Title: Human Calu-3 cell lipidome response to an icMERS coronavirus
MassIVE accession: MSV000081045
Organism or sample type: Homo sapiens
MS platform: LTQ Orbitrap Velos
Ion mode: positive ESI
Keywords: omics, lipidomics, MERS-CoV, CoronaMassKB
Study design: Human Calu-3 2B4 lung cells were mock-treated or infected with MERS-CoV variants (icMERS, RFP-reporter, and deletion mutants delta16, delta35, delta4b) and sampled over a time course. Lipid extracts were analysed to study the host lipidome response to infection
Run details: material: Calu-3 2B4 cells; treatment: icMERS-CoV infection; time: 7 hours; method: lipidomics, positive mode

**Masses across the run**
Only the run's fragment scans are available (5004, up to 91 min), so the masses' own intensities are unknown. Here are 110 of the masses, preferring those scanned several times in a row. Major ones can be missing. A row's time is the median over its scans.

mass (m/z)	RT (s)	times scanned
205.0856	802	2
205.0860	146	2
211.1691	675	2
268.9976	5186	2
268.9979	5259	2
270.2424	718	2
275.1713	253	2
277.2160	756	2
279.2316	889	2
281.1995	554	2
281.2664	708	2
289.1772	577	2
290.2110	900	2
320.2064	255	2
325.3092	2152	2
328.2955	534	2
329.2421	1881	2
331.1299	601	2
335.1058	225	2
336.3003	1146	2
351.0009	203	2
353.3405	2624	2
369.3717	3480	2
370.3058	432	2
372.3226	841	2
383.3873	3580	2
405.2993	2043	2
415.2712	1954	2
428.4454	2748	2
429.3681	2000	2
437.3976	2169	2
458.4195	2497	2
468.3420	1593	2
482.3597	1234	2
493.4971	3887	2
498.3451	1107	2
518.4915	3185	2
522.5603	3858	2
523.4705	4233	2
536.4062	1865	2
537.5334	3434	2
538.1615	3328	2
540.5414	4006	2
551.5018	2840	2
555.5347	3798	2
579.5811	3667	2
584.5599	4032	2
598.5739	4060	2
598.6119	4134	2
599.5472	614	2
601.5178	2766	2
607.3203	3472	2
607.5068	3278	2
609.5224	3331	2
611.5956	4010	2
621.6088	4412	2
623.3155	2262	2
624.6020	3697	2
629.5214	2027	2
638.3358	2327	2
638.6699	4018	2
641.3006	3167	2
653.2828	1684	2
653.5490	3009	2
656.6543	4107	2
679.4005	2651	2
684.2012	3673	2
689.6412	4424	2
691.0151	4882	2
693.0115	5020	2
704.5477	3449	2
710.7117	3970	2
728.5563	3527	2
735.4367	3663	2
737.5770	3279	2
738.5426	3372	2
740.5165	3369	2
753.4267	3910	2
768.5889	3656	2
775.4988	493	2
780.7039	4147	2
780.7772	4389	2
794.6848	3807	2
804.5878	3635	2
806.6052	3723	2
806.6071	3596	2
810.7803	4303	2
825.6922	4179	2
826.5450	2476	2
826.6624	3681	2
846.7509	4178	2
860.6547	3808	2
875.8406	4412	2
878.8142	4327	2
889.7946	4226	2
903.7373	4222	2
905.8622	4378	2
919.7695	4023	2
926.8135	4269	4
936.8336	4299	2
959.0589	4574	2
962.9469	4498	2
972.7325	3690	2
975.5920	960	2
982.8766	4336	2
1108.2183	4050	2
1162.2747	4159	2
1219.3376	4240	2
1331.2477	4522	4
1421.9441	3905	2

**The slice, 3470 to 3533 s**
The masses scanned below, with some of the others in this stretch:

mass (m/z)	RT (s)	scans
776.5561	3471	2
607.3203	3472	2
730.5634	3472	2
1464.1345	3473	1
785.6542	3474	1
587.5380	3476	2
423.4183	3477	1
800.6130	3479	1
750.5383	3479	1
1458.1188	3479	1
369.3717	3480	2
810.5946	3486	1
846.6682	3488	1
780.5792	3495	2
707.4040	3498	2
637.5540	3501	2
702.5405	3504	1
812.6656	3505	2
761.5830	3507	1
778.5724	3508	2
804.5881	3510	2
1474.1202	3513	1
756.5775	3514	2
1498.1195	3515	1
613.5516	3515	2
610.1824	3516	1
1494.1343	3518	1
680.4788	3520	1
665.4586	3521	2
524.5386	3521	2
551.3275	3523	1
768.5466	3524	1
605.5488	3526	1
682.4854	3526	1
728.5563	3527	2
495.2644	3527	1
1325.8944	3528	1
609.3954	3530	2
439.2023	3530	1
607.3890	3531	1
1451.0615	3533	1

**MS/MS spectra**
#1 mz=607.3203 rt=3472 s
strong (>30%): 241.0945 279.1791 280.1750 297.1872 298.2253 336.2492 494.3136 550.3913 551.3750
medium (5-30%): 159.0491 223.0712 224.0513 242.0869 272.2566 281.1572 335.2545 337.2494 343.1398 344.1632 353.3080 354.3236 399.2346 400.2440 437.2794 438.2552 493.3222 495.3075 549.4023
Best ion formula, uncertain: C33H51O6P2+. The selected precursor is its M+2 isotope peak.

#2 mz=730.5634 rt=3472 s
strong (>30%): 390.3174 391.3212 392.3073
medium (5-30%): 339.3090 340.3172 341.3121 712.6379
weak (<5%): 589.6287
Best ion formula, uncertain: C41H79NO7P+. The selected precursor is its M+2 isotope peak.

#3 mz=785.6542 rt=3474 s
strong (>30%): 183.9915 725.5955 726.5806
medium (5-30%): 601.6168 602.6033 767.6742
Probably SM 40:2;O2, C45H89N2O6P, as [M+H]+. This scan alone may not settle the call.
Peak formulas, by exact mass: 183.9915: C7H5O4P+•; 725.5955: C42H82N2O5P+ (loss of C3H8O); 726.5806: C42H81NO6P+ (loss of C3H9N)

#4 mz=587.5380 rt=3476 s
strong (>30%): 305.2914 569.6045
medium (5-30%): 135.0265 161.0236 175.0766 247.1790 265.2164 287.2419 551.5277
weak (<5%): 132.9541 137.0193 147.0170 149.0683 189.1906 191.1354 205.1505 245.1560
Best ion formula, uncertain: C39H71O3+. This scan alone may not settle the call. Much of the strong signal is not assigned to this ion.

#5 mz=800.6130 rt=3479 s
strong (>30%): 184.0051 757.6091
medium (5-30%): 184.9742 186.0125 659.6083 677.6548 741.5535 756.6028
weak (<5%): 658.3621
Best ion formula, uncertain: C45H87NO8P+. This scan alone may not settle the call. Much of the strong signal is not assigned to this ion.

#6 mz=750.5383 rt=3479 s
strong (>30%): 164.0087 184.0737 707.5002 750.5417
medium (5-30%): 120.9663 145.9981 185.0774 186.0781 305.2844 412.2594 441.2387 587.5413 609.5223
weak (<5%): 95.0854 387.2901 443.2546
Best ion formula, uncertain: C41H78NNaO7P+. This scan alone may not settle the call.
Peak formulas, by exact mass: 145.9981: C2H6NNaO3P+; 164.0087: C2H8NNaO4P+; 305.2844: C21H37O+; 387.2901: C25H39O3+; 412.2594: C20H40NNaO4P+; 587.5413: C39H71O3+ (loss of C2H7NNaO4P); 609.5223: C39H70NaO3+ (loss of C2H8NO4P); 707.5002: C39H73NaO7P+ (loss of C2H5N); 750.5417: C41H78NNaO7P+ (precursor)

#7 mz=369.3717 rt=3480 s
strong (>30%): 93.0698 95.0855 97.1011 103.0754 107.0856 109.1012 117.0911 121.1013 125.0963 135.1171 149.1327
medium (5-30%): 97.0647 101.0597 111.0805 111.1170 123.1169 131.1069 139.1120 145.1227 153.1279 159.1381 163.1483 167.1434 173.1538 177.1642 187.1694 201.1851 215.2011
Best ion formula, uncertain: C24H49O2+. Likely class: Fatty Acyls.
Peak formulas, by exact mass: 93.0698: C7H9+; 95.0855: C7H11+; 97.0647: C6H9O+; 97.1011: C7H13+; 101.0597: C5H9O2+; 103.0754: C5H11O2+; 107.0856: C8H11+; 109.1012: C8H13+; 111.0805: C7H11O+; 111.1170: C8H15+; 117.0911: C6H13O2+; 121.1013: C9H13+; 123.1169: C9H15+; 125.0963: C8H13O+; 131.1069: C7H15O2+; 135.1171: C10H15+; 139.1120: C9H15O+; 145.1227: C8H17O2+; 149.1327: C11H17+; 153.1279: C10H17O+; 159.1381: C9H19O2+; 163.1483: C12H19+; 167.1434: C11H19O+; 173.1538: C10H21O2+ (loss of C14H28); 177.1642: C13H21+; 187.1694: C11H23O2+ (loss of C13H26); 201.1851: C12H25O2+ (loss of C12H24); 215.2011: C13H27O2+ (loss of C11H22)

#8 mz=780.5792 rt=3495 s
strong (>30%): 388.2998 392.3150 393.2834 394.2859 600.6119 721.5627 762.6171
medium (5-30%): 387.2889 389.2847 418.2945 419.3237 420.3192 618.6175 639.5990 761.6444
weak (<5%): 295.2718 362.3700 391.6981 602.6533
Best ion formula, uncertain: C45H81NO7P+. The selected precursor is its M+2 isotope peak.

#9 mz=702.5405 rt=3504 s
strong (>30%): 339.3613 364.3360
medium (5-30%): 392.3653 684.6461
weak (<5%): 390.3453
Best ion formula, uncertain: C39H77NO7P+. This scan alone may not settle the call.
Peak formulas, by exact mass: 339.3613: C23H47O+

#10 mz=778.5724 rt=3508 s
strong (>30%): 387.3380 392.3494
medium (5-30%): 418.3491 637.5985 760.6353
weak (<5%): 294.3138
The ion is C45H81NO7P+. This scan alone may not settle the call.

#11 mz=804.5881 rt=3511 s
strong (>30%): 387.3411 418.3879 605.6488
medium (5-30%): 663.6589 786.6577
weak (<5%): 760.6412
The ion is C47H83NO7P+. Likely class: Glycerophospholipids. This scan alone may not settle the call.
Peak formulas, by exact mass: 418.3879: C24H52NO4+

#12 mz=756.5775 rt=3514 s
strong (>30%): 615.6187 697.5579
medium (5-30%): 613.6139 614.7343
Best ion formula, uncertain: C43H81NO7P+. The selected precursor is its M+2 isotope peak.

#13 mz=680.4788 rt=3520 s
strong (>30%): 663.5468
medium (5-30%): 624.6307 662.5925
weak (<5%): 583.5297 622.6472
Best ion formula, uncertain: C42H67NO4P+. Another ion of the same compound would help confirm this. Much of the strong signal is not assigned to this ion.

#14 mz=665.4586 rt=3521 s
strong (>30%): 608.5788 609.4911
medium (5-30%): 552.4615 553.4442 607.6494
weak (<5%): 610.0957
Best ion formula, uncertain: C42H64O4P+. The selected precursor is its M+2 isotope peak.

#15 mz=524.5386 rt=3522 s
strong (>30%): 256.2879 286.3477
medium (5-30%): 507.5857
Best ion formula, uncertain: C34H70NO2+. Much of the strong signal is not assigned to this ion.

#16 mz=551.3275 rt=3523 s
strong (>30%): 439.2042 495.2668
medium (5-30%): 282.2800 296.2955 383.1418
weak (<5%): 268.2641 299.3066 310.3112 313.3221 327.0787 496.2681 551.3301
[M+H]+ of C34H47O4P; best candidate, uncertain: bis(2,4-ditert-butylphenyl) phenyl phosphate, CC(C)(C)c1ccc(OP(=O)(Oc2ccccc2)Oc2ccc(C(C)(C)C)cc2C(C)(C)C)c(C(C)(C)C)c1. Likely class: Organic phosphoric acids and derivatives.
Peak formulas, by exact mass: 383.1418: C22H24O4P+ (loss of C12H24); 439.2042: C26H32O4P+ (loss of C8H16); 495.2668: C30H40O4P+ (loss of C4H8); 551.3301: C34H48O4P+ (precursor)
Chance of each structure for C34H47O4P [M+H]+: bis(2,4-ditert-butylphenyl) phenyl phosphate, CC(C)(C)c1ccc(OP(=O)(Oc2ccccc2)Oc2ccc(C(C)(C)C)cc2C(C)(C)C)c(C(C)(C)C)c1 0.53; other 0.47

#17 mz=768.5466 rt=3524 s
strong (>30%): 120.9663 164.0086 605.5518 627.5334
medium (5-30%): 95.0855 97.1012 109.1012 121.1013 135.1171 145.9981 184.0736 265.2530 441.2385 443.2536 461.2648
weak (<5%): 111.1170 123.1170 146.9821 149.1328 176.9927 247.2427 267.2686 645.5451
The ion is C41H80NNaO8P+. Likely class: Glycerophospholipids.
Peak formulas, by exact mass: 95.0855: C7H11+; 97.1012: C7H13+; 109.1012: C8H13+; 111.1170: C8H15+; 121.1013: C9H13+; 123.1170: C9H15+; 135.1171: C10H15+; 145.9981: C2H6NNaO3P+; 146.9821: C2H5NaO4P+; 164.0086: C2H8NNaO4P+; 265.2530: C18H33O+; 267.2686: C18H35O+; 441.2385: C21H39NaO6P+; 443.2536: C21H41NaO6P+; 627.5334: C39H72NaO4+ (loss of C2H8NO4P)

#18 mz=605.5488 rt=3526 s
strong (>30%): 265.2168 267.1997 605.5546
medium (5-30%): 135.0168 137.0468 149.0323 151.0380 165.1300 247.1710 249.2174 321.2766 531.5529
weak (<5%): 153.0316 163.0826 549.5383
Best ion formula, uncertain: C39H73O4+.
Peak formulas, by exact mass: 265.2168: C17H29O2+; 531.5529: C37H71O+ (loss of C2H2O3); 605.5546: C39H73O4+ (precursor)

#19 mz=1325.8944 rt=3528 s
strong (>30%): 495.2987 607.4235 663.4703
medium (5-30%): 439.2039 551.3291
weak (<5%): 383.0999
The ion is C84H127O8P2+. Another ion of the same compound would help confirm this. Much of the strong signal is not assigned to this ion.

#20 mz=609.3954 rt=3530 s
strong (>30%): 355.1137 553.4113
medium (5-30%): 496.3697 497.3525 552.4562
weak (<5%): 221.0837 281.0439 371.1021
Best ion formula, uncertain: C38H56O4P+. The selected precursor is its M+2 isotope peak.

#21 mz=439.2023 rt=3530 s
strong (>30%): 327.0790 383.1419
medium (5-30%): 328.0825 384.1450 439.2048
Likely formula C26H31O4P ([M+H]+, ion C26H32O4P+).
Peak formulas, by exact mass: 327.0790: C18H16O4P+ (loss of C8H16); 383.1419: C22H24O4P+ (loss of C4H8); 439.2048: C26H32O4P+ (precursor)

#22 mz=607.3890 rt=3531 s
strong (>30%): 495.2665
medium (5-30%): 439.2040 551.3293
Likely formula C38H55O4P ([M+H]+, ion C38H56O4P+). Likely class: Organic phosphoric acids and derivatives.
Peak formulas, by exact mass: 439.2040: C26H32O4P+ (loss of C12H24); 495.2665: C30H40O4P+ (loss of C8H16); 551.3293: C34H48O4P+ (loss of C4H8)
Chance of each structure for C38H55O4P [M+H]+: CC(C)(C)c1ccc(OP(=O)(Oc2ccc(C(C)(C)C)cc2C(C)(C)C)Oc2ccc(C(C)(C)C)cc2C(C)(C)C)cc1 (in silico) 0.16; (2-tert-butylphenyl) bis(2,4-ditert-butylphenyl) phosphate, CC(C)(C)c1ccc(OP(=O)(Oc2ccccc2C(C)(C)C)Oc2ccc(C(C)(C)C)cc2C(C)(C)C)c(C(C)(C)C)c1 0.04; other 0.80

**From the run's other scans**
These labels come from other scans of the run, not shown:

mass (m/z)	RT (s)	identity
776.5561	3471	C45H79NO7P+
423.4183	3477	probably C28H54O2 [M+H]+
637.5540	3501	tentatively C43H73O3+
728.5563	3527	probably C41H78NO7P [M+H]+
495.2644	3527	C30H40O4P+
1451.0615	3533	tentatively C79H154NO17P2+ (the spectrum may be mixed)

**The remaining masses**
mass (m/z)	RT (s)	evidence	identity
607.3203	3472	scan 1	perhaps an isotope peak of C33H51O6P2+
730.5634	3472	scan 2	perhaps an isotope peak of C41H79NO7P+
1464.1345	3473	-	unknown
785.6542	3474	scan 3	likely SM 40:2;O2, C45H89N2O6P [M+H]+
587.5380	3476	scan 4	tentatively C39H71O3+ (the spectrum may be mixed)
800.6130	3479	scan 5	tentatively C45H87NO8P+ (the spectrum may be mixed)
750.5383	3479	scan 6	tentatively C41H78NNaO7P+
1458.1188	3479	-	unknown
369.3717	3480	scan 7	tentatively C24H49O2+
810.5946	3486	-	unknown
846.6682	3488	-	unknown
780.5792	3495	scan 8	perhaps an isotope peak of C45H81NO7P+
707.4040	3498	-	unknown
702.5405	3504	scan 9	tentatively C39H77NO7P+
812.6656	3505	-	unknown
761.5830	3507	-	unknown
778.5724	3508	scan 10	probably C45H81NO7P+
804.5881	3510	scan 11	probably C47H83NO7P+
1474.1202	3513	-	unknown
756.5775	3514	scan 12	perhaps an isotope peak of C43H81NO7P+
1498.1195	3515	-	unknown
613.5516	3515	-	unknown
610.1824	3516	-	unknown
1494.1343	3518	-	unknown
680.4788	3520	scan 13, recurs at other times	tentatively C42H67NO4P+ (the spectrum may be mixed) (perhaps background, or a peak's tail)
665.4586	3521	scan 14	perhaps an isotope peak of C42H64O4P+
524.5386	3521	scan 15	tentatively C34H70NO2+ (the spectrum may be mixed)
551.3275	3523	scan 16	tentatively bis(2,4-ditert-butylphenyl) phenyl phosphate, C34H47O4P [M+H]+, usually a lab contaminant
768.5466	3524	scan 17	C41H80NNaO8P+
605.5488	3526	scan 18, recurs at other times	tentatively C39H73O4+ (perhaps background, or a peak's tail)
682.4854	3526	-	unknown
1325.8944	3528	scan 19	probably C84H127O8P2+ (the spectrum may be mixed)
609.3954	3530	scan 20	perhaps an isotope peak of C38H56O4P+
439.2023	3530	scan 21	probably C26H31O4P [M+H]+
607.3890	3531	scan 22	probably C38H55O4P [M+H]+